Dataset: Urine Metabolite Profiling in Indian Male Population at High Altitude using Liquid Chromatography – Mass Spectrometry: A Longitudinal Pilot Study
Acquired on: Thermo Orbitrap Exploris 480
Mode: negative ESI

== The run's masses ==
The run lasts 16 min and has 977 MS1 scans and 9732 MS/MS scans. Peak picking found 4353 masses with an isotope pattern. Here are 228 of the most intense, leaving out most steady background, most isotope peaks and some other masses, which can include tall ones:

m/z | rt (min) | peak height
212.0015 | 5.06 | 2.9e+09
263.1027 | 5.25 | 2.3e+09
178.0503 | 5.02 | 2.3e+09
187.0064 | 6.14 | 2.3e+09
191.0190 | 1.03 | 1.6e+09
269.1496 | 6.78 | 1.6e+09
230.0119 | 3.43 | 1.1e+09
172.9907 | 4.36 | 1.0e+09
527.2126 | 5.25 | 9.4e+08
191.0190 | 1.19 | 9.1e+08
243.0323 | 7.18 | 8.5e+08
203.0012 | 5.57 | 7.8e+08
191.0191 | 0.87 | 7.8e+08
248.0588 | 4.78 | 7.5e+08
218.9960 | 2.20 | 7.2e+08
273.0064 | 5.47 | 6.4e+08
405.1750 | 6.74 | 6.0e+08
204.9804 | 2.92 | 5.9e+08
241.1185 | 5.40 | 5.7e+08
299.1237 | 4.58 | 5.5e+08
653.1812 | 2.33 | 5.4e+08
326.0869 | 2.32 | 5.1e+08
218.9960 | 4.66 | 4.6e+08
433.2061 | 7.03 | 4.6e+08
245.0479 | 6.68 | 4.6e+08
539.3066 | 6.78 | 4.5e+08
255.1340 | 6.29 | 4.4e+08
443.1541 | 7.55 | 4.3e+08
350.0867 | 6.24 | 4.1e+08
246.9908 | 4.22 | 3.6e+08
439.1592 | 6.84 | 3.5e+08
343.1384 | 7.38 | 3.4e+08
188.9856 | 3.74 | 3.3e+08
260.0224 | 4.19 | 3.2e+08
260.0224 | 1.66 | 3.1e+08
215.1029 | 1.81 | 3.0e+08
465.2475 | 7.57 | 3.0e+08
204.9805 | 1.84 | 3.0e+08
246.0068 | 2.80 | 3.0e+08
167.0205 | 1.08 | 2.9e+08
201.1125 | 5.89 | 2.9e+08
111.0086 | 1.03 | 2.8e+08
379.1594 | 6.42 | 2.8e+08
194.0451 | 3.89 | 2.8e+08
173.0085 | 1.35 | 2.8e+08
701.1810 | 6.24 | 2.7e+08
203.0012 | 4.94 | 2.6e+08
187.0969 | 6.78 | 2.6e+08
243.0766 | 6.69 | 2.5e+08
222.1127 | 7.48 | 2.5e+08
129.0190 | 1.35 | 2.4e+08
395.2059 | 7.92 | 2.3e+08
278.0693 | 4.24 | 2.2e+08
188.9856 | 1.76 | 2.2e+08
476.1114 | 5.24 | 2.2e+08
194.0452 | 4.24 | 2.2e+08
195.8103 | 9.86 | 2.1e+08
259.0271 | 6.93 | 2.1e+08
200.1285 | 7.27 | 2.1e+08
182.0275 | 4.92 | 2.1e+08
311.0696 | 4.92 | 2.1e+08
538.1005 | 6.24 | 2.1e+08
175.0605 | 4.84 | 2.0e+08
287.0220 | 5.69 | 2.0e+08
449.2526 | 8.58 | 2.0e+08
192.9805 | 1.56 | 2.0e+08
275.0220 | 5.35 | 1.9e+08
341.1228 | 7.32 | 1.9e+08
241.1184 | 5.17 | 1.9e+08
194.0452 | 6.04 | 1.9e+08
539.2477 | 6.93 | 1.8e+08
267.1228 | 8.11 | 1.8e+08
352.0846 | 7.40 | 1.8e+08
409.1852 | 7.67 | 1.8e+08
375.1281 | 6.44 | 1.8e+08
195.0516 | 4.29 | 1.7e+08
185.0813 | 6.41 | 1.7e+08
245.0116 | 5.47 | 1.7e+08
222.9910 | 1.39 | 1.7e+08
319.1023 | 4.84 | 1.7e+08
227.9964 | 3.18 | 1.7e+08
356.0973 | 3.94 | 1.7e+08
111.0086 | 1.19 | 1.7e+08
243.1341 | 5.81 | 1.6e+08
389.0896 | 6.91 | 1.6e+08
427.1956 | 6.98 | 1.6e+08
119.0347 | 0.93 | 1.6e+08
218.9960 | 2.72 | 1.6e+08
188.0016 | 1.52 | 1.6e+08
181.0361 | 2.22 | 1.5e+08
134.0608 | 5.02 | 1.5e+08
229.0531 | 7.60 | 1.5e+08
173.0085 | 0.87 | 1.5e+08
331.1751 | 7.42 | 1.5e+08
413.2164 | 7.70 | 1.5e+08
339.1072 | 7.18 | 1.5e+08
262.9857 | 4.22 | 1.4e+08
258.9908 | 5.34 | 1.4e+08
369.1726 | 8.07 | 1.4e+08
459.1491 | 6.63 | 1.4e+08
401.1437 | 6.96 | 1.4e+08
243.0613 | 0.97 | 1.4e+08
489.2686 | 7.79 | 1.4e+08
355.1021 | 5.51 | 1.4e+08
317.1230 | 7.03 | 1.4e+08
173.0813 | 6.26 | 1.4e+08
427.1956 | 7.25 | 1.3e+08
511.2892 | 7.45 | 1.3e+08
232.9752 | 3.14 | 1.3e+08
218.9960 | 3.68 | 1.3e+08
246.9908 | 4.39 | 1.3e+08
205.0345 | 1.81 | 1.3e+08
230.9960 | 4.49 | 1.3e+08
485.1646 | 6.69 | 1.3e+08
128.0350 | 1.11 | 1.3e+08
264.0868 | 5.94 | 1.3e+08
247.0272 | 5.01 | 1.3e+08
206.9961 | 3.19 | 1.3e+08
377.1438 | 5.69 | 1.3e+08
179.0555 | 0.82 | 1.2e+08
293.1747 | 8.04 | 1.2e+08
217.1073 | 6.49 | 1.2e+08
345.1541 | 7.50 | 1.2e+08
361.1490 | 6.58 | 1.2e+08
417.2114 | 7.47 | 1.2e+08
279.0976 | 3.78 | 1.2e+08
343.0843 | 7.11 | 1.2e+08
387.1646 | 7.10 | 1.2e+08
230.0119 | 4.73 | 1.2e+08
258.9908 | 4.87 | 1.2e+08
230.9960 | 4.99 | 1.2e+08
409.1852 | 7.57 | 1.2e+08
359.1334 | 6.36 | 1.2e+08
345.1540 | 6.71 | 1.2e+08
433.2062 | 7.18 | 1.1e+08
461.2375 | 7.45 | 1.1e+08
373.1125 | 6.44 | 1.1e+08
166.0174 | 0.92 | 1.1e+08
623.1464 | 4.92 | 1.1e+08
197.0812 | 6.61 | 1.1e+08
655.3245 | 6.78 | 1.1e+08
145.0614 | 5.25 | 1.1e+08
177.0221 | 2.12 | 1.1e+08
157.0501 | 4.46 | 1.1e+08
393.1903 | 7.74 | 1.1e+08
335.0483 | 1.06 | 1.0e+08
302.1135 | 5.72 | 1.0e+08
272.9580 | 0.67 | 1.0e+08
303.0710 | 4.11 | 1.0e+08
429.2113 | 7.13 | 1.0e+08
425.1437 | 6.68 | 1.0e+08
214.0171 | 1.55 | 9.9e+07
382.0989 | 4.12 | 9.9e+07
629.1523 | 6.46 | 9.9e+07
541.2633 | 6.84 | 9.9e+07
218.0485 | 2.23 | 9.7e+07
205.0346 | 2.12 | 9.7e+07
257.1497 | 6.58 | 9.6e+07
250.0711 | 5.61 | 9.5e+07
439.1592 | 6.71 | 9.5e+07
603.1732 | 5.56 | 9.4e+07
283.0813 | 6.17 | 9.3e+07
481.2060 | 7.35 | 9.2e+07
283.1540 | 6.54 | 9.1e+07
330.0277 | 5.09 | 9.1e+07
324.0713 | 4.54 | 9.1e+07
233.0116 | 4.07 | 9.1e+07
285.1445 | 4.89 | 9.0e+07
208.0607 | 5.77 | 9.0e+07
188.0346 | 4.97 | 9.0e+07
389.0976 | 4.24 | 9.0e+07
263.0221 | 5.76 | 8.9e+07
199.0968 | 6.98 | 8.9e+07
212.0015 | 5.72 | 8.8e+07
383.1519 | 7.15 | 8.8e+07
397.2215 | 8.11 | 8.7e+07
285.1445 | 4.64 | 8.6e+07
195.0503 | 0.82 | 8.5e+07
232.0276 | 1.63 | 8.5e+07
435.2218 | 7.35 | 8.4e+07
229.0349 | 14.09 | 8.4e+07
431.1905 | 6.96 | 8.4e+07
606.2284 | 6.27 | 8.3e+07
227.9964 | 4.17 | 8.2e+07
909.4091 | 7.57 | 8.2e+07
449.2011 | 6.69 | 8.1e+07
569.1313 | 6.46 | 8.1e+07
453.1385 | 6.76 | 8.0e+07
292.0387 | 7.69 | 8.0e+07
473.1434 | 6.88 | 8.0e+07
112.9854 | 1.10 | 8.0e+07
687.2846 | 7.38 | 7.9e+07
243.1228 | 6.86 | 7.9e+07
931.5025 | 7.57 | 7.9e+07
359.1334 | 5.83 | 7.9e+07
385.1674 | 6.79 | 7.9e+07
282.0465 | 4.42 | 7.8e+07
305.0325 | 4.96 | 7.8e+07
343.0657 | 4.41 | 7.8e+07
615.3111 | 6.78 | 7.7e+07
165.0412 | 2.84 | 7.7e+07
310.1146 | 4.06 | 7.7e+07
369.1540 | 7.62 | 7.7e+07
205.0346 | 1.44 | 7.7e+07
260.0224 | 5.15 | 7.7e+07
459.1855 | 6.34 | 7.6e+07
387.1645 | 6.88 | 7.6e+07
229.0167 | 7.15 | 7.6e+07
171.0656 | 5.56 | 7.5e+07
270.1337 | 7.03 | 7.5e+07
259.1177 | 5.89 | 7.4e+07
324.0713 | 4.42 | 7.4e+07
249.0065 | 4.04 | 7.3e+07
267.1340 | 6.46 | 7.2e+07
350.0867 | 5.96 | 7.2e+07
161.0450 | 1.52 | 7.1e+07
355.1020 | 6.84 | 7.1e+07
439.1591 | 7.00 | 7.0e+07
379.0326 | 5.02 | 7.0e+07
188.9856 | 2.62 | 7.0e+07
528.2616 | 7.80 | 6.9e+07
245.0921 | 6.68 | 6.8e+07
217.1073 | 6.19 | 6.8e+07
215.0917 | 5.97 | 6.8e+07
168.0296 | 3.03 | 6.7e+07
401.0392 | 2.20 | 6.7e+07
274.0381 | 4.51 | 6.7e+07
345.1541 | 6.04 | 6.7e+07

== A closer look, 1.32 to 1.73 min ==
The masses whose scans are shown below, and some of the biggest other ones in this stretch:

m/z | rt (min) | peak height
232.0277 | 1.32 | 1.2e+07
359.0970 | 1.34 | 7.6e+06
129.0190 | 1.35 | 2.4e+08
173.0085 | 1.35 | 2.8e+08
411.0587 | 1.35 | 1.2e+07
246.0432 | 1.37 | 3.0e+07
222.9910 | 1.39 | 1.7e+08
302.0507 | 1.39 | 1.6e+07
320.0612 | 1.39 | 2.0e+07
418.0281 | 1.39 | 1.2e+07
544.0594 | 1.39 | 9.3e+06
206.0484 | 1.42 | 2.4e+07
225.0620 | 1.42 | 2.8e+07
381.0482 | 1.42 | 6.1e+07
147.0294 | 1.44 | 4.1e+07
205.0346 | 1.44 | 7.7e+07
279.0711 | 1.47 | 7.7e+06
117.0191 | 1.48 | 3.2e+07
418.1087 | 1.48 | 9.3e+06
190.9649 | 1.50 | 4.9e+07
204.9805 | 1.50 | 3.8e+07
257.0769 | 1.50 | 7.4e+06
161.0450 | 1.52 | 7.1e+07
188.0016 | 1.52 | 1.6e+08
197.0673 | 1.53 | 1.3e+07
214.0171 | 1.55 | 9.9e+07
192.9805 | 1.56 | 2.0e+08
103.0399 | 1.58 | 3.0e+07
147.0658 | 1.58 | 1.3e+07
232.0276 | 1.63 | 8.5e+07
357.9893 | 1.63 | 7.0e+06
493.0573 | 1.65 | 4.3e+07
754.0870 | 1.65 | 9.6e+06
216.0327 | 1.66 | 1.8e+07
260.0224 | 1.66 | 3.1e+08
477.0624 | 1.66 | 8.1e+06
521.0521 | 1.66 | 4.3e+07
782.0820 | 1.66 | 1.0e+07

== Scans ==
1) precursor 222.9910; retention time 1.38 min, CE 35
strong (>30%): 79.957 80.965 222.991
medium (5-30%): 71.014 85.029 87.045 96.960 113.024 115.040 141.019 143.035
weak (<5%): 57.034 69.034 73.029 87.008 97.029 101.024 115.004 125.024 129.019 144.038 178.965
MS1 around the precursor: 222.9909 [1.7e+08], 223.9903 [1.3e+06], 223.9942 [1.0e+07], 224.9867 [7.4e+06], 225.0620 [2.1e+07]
Composition C6H7O7S-; not identified further.
Fragment ions:
  57.034 C3H5O- (C3H2O6S lost)
  69.034 C4H5O- (C2H2O6S lost)
  71.014 C3H3O2- (C3H4O5S lost)
  73.029 C3H5O2- (C3H2O5S lost)
  80.965 HO3S- (C6H6O4 lost)
  85.029 C4H5O2- (C2H2O5S lost)
  87.045 C4H7O2- (C2O5S lost)
  96.960 HO4S- (C6H6O3 lost)
  97.029 C5H5O2- (CH2O5S lost)
  113.024 C5H5O3- (CH2O4S lost)
  115.004 C4H3O4- (C2H4O3S lost)
  115.040 C5H7O3- (CO4S lost)
  125.024 C6H5O3- (H2O4S lost)
  129.019 C5H5O4- (CH2O3S lost)
  141.019 C6H5O4- (H2O3S lost)
  143.035 C6H7O4- (SO3 lost)
  178.965 C4H3O6S- (C2H4O lost)
  222.991 C6H7O7S- precursor

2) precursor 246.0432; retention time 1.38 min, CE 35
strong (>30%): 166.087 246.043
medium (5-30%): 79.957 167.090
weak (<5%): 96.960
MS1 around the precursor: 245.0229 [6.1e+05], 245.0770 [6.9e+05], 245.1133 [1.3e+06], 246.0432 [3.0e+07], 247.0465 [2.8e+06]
C9H12NO5S-; most likely C9H13NO5S as [M-H]-. No structure assigned. Class: Organic sulfuric acids and derivatives.
Fragment ions:
  166.087 C9H12NO2- (SO3 lost)
  246.043 C9H12NO5S- precursor
Possible structures for C9H13NO5S [M-H]- (probability):
  Phenylephrine 3-O-sulfate, CNCC(O)c1cccc(OS(=O)(=O)O)c1: 17%
  none of these: 83%

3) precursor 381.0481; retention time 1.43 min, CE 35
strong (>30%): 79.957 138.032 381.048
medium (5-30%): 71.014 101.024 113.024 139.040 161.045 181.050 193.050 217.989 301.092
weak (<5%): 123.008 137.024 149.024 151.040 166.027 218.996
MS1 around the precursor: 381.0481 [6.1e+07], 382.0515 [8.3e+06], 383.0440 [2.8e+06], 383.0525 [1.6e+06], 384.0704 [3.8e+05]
C13H17O11S-; most likely C13H18O11S as [M-H]-. No structure assigned. Class: Organic sulfuric acids and derivatives.
Fragment ions:
  71.014 C3H3O2-
  101.024 C4H5O3-
  113.024 C5H5O3-
  137.024 C7H5O3-
  138.032 C7H6O3-•
  139.040 C7H7O3-
  151.040 C8H7O3-
  161.045 C6H9O5-
  181.050 C9H9O4- (C4H8O7S lost)
  193.050 C10H9O4- (C3H8O7S lost)
  217.989 C7H6O6S-•
  218.996 C7H7O6S- (C6H10O5 lost)
  301.092 C13H17O8- (SO3 lost)
  381.048 C13H17O11S- precursor
Possible structures for C13H18O11S [M-H]- (probability):
  COc1cc(OC2OC(CO)C(O)C(O)C2O)ccc1OS(=O)(=O)O (in silico): 13%
  none of these: 87%

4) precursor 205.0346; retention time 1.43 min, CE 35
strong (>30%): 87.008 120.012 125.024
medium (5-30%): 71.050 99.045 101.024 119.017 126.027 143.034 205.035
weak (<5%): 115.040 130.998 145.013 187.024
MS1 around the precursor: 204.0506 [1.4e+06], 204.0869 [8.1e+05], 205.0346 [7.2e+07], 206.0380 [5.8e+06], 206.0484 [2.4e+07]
C7H9O7-; most likely C7H10O7 as [M-H]-. No structure assigned. Class: Carboxylic acids and derivatives.
Fragment ions:
  71.050 C4H7O- (C3H2O6 lost)
  87.008 C3H3O3- (C4H6O4 lost)
  99.045 C5H7O2- (C2H2O5 lost)
  101.024 C4H5O3- (C3H4O4 lost)
  125.024 C6H5O3- (CH4O4 lost)
  143.034 C6H7O4- (CH2O3 lost)
  187.024 C7H7O6- (H2O lost)
  205.035 C7H9O7- precursor
Possible structures for C7H10O7 [M-H]- (probability):
  2-methylcitrate, CC(C(=O)O)C(O)(CC(=O)O)C(=O)O: 38%
  Homocitric acid, O=C(O)CCC(O)(CC(=O)O)C(=O)O: 14%
  none of these: 48%

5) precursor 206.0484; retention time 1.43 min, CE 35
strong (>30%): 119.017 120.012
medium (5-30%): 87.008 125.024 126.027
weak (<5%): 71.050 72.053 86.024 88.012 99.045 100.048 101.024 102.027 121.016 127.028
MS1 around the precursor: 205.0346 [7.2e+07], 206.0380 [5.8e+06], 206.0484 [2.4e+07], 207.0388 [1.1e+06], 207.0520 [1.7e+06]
C7H12NO4S-; most likely C7H13NO4S as [M-H]-. No structure assigned. Class: Carboxylic acids and derivatives.
Fragment ions:
  87.008 C3H3O3- (C4H9NOS lost)
  119.017 C4H7O2S- (C3H5NO2 lost)
  120.012 C3H6NO2S- (C4H6O2 lost)
  125.024 C6H5O3-
Possible structures for C7H13NO4S [M-H]- (probability):
  Isobuteine, CC(CSCC(N)C(=O)O)C(=O)O: 19%
  3-(2-amino-2-carboxyethyl)sulfanylbutanoic acid, CC(CC(=O)O)SCC(N)C(=O)O: 3%
  none of these: 78%

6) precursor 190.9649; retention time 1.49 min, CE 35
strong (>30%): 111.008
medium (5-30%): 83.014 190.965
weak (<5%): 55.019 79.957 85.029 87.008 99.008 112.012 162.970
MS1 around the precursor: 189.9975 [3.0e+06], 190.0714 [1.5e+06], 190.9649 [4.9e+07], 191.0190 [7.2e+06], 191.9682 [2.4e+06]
C5H3O6S-; most likely C5H4O6S as [M-H]-. No structure assigned.
Fragment ions:
  55.019 C3H3O- (C2O5S lost)
  83.014 C4H3O2- (CO4S lost)
  111.008 C5H3O3- (SO3 lost)
  190.965 C5H3O6S- precursor

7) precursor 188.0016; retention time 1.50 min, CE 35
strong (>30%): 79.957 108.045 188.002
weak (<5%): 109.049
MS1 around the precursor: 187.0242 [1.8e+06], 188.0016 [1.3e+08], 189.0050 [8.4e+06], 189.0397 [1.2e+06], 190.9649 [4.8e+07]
C6H6NO4S-; most likely C6H7NO4S as [M-H]-. No structure assigned.
Fragment ions:
  108.045 C6H6NO- (SO3 lost)
  188.002 C6H6NO4S- precursor
Possible structures for C6H7NO4S [M-H]- (probability):
  (3-aminophenyl) hydrogen sulfate, Nc1cccc(OS(=O)(=O)O)c1: 5%
  2-Aminophenyl sulfate, Nc1ccccc1OS(=O)(=O)O: 5%
  2-aminophenol-4-sulfonic acid, Nc1cc(S(=O)(=O)O)ccc1O: 4%
  4-aminophenyl hydrogen sulfate, Nc1ccc(OS(=O)(=O)O)cc1: 4%
  Cc1ccc(OS(=O)(=O)O)cn1 (in silico): 3%
  none of these: 79%

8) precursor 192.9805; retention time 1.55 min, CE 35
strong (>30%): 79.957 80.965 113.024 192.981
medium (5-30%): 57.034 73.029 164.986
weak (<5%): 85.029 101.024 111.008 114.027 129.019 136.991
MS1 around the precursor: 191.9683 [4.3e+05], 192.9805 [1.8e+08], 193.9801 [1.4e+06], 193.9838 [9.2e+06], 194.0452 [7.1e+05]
C5H5O6S-; most likely C5H6O6S as [M-H]-. No structure assigned.
Fragment ions:
  57.034 C3H5O- (C2O5S lost)
  73.029 C3H5O2- (C2O4S lost)
  80.965 HO3S- (C5H4O3 lost)
  113.024 C5H5O3- (SO3 lost)
  129.019 C5H5O4- (O2S lost)
  164.986 C4H5O5S- (CO lost)
  192.981 C5H5O6S- precursor

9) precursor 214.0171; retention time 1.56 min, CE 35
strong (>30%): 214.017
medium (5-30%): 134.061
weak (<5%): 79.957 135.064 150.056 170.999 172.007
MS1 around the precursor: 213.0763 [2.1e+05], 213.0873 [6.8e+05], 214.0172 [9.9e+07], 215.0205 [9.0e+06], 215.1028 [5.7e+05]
C8H8NO4S-; most likely C8H9NO4S as [M-H]-. No structure assigned.
Fragment ions:
  134.061 C8H8NO- (SO3 lost)
  150.056 C8H8NO2- (O2S lost)
  172.007 C6H6NO3S- (C2H2O lost)
  214.017 C8H8NO4S- precursor
Possible structures for C8H9NO4S [M-H]- (probability):
  4-acetamidobenzenesulfonic acid, CC(=O)Nc1ccc(S(=O)(=O)O)cc1: 46%
  5-acetyl-2-aminobenzenesulfonic acid, CC(=O)c1ccc(N)c(S(=O)(=O)O)c1: 10%
  (4-acetylphenyl)sulfamic acid, CC(=O)c1ccc(NS(=O)(=O)O)cc1: 7%
  3-acetyl-4-aminobenzenesulfonic acid, CC(=O)c1cc(S(=O)(=O)O)ccc1N: 4%
  4-acetyl-2-aminobenzenesulfonic acid, CC(=O)c1ccc(S(=O)(=O)O)c(N)c1: 4%
  none of these: 29%

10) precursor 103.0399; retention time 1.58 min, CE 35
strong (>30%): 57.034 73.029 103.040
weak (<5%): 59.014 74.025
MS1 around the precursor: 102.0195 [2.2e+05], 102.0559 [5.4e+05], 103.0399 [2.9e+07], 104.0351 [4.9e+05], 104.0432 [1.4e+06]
Composition C4H7O3-; not identified further.
Fragment ions:
  57.034 C3H5O- (CH2O2 lost)
  73.029 C3H5O2- (CH2O lost)
  103.040 C4H7O3- precursor

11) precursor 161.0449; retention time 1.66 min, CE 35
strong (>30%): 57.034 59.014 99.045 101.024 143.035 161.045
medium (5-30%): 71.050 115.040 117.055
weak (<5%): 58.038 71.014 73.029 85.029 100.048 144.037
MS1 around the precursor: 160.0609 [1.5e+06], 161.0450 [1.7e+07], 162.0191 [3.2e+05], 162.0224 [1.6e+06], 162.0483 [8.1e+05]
Level 2: Meglutol | C6H10O5 | [M-H]- | C(C)(O)(CC(=O)O)CC(=O)O. Belongs to Lipids and lipid-like molecules > Fatty Acyls.
Fragment ions:
  57.034 C3H5O- (C3H4O4 lost)
  59.014 C2H3O2- acetate or sugar cross-ring ion
  99.045 C5H7O2- (CH2O3 lost)
  101.024 C4H5O3- from *C(C)(O)CC(=O)O
  117.055 C5H9O3- (CO2 lost)
  161.045 C6H9O5- precursor

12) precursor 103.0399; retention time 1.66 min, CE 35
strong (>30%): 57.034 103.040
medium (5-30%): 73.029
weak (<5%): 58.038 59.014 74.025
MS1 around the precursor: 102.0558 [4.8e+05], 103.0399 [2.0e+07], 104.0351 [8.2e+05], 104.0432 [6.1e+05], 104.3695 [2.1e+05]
Composition C4H7O3-; not identified further.
Fragment ions:
  57.034 C3H5O- (CH2O2 lost)
  59.014 C2H3O2- (C2H4O lost)
  73.029 C3H5O2- (CH2O lost)
  103.040 C4H7O3- precursor

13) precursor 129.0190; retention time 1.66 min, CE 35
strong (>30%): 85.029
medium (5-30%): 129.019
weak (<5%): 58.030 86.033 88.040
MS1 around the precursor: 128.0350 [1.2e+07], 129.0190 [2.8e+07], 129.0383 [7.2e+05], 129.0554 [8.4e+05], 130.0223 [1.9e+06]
C5H5O4-; most likely C5H6O4 as [M-H]-. No structure assigned.
Fragment ions:
  85.029 C4H5O2- (CO2 lost)
  129.019 C5H5O4- precursor
Possible structures for C5H6O4 [M-H]- (probability):
  Itaconic acid, C=C(CC(=O)O)C(=O)O: 39%
  O=C1CCC(C(=O)O)O1: 7%
  3-hydroxy-4-oxopent-2-enoic acid, CC(=O)C(O)=CC(=O)O: 7%
  none of these: 47%

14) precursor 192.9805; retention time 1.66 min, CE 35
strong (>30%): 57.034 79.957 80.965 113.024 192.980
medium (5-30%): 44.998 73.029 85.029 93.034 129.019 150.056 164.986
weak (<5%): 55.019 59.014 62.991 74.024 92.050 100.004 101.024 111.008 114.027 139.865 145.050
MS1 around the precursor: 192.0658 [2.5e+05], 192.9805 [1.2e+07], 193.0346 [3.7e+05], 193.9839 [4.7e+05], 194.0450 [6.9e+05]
C5H5O6S-; most likely C5H6O6S as [M-H]-. No structure assigned.
Fragment ions:
  44.998 CHO2- (C4H4O4S lost)
  57.034 C3H5O- (C2O5S lost)
  59.014 C2H3O2- (C3H2O4S lost)
  62.991 CH3OS- (C4H2O5 lost)
  73.029 C3H5O2- (C2O4S lost)
  80.965 HO3S- (C5H4O3 lost)
  85.029 C4H5O2- (CO4S lost)
  101.024 C4H5O3- (CO3S lost)
  111.008 C5H3O3- (H2O3S lost)
  113.024 C5H5O3- (SO3 lost)
  129.019 C5H5O4- (O2S lost)
  164.986 C4H5O5S- (CO lost)
  192.980 C5H5O6S- precursor

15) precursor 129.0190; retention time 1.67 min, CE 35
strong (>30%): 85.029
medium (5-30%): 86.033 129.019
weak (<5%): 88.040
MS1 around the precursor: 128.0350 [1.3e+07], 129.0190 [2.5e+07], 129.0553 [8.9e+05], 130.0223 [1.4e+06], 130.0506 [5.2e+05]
C5H5O4-; most likely C5H6O4 as [M-H]-. No structure assigned.
Fragment ions:
  85.029 C4H5O2- (CO2 lost)
  129.019 C5H5O4- precursor
Possible structures for C5H6O4 [M-H]- (probability):
  Itaconic acid, C=C(CC(=O)O)C(=O)O: 39%
  O=C1CCC(C(=O)O)O1: 7%
  3-hydroxy-4-oxopent-2-enoic acid, CC(=O)C(O)=CC(=O)O: 7%
  none of these: 47%

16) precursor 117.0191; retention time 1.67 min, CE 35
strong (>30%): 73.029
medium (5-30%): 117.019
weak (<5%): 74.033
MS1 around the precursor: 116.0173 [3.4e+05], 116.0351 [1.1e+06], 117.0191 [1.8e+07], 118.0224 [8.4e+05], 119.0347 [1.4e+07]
C4H5O4-; most likely C4H6O4 as [M-H]-. No structure assigned.
Fragment ions:
  73.029 C3H5O2- (CO2 lost)
  117.019 C4H5O4- precursor
Possible structures for C4H6O4 [M-H]- (probability):
  Succinic acid, O=C(O)CCC(=O)O: 36%
  Methylmalonic acid, CC(C(=O)O)C(=O)O: 9%
  none of these: 55%

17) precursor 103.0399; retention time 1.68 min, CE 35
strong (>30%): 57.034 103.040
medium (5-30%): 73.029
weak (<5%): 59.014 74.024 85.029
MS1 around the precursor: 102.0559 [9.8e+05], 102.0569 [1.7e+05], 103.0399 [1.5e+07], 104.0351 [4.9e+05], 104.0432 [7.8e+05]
Composition C4H7O3-; not identified further.
Fragment ions:
  57.034 C3H5O- (CH2O2 lost)
  59.014 C2H3O2- (C2H4O lost)
  73.029 C3H5O2- (CH2O lost)
  103.040 C4H7O3- precursor

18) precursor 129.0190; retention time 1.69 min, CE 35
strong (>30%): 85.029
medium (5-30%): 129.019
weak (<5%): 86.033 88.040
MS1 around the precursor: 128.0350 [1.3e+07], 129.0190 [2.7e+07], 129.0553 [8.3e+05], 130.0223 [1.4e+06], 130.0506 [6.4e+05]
C5H5O4-; most likely C5H6O4 as [M-H]-. No structure assigned.
Fragment ions:
  85.029 C4H5O2- (CO2 lost)
  129.019 C5H5O4- precursor
Possible structures for C5H6O4 [M-H]- (probability):
  Itaconic acid, C=C(CC(=O)O)C(=O)O: 39%
  O=C1CCC(C(=O)O)O1: 7%
  3-hydroxy-4-oxopent-2-enoic acid, CC(=O)C(O)=CC(=O)O: 7%
  none of these: 47%

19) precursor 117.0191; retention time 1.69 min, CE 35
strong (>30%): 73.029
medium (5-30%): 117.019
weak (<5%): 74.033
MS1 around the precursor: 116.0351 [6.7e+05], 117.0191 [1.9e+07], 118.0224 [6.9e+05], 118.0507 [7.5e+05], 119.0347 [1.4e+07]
C4H5O4-; most likely C4H6O4 as [M-H]-. No structure assigned.
Fragment ions:
  73.029 C3H5O2- (CO2 lost)
  117.019 C4H5O4- precursor
Possible structures for C4H6O4 [M-H]- (probability):
  Succinic acid, O=C(O)CCC(=O)O: 36%
  Methylmalonic acid, CC(C(=O)O)C(=O)O: 9%
  none of these: 55%

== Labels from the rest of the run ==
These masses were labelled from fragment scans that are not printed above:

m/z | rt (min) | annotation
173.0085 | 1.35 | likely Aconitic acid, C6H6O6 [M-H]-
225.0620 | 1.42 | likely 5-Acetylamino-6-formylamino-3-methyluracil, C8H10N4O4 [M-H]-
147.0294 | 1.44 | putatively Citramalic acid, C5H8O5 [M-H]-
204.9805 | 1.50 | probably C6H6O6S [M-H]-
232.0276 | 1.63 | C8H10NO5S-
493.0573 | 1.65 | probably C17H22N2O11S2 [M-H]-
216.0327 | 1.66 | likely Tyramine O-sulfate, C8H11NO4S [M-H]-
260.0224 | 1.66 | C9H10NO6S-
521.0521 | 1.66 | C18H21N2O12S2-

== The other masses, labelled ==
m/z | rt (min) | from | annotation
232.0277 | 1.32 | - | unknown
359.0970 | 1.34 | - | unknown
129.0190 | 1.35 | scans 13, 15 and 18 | probably C5H6O4 [M-H]-
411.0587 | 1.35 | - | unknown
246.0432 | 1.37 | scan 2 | probably C9H13NO5S [M-H]-
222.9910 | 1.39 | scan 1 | C6H7O7S-
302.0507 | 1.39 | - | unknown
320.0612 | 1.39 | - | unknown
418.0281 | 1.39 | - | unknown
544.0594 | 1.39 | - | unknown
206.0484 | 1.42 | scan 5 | probably C7H13NO4S [M-H]-
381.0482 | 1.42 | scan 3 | probably C13H18O11S [M-H]-
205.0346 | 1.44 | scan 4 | probably C7H10O7 [M-H]-
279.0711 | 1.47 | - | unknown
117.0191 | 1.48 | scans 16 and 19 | probably C4H6O4 [M-H]-
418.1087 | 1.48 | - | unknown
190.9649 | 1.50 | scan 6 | probably C5H4O6S [M-H]-
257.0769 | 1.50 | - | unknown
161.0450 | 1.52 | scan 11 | putatively Meglutol, C6H10O5 [M-H]-
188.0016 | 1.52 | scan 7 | probably C6H7NO4S [M-H]-
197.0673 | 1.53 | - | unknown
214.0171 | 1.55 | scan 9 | probably C8H9NO4S [M-H]-
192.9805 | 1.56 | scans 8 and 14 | probably C5H6O6S [M-H]-
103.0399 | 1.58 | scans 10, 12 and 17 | C4H7O3-
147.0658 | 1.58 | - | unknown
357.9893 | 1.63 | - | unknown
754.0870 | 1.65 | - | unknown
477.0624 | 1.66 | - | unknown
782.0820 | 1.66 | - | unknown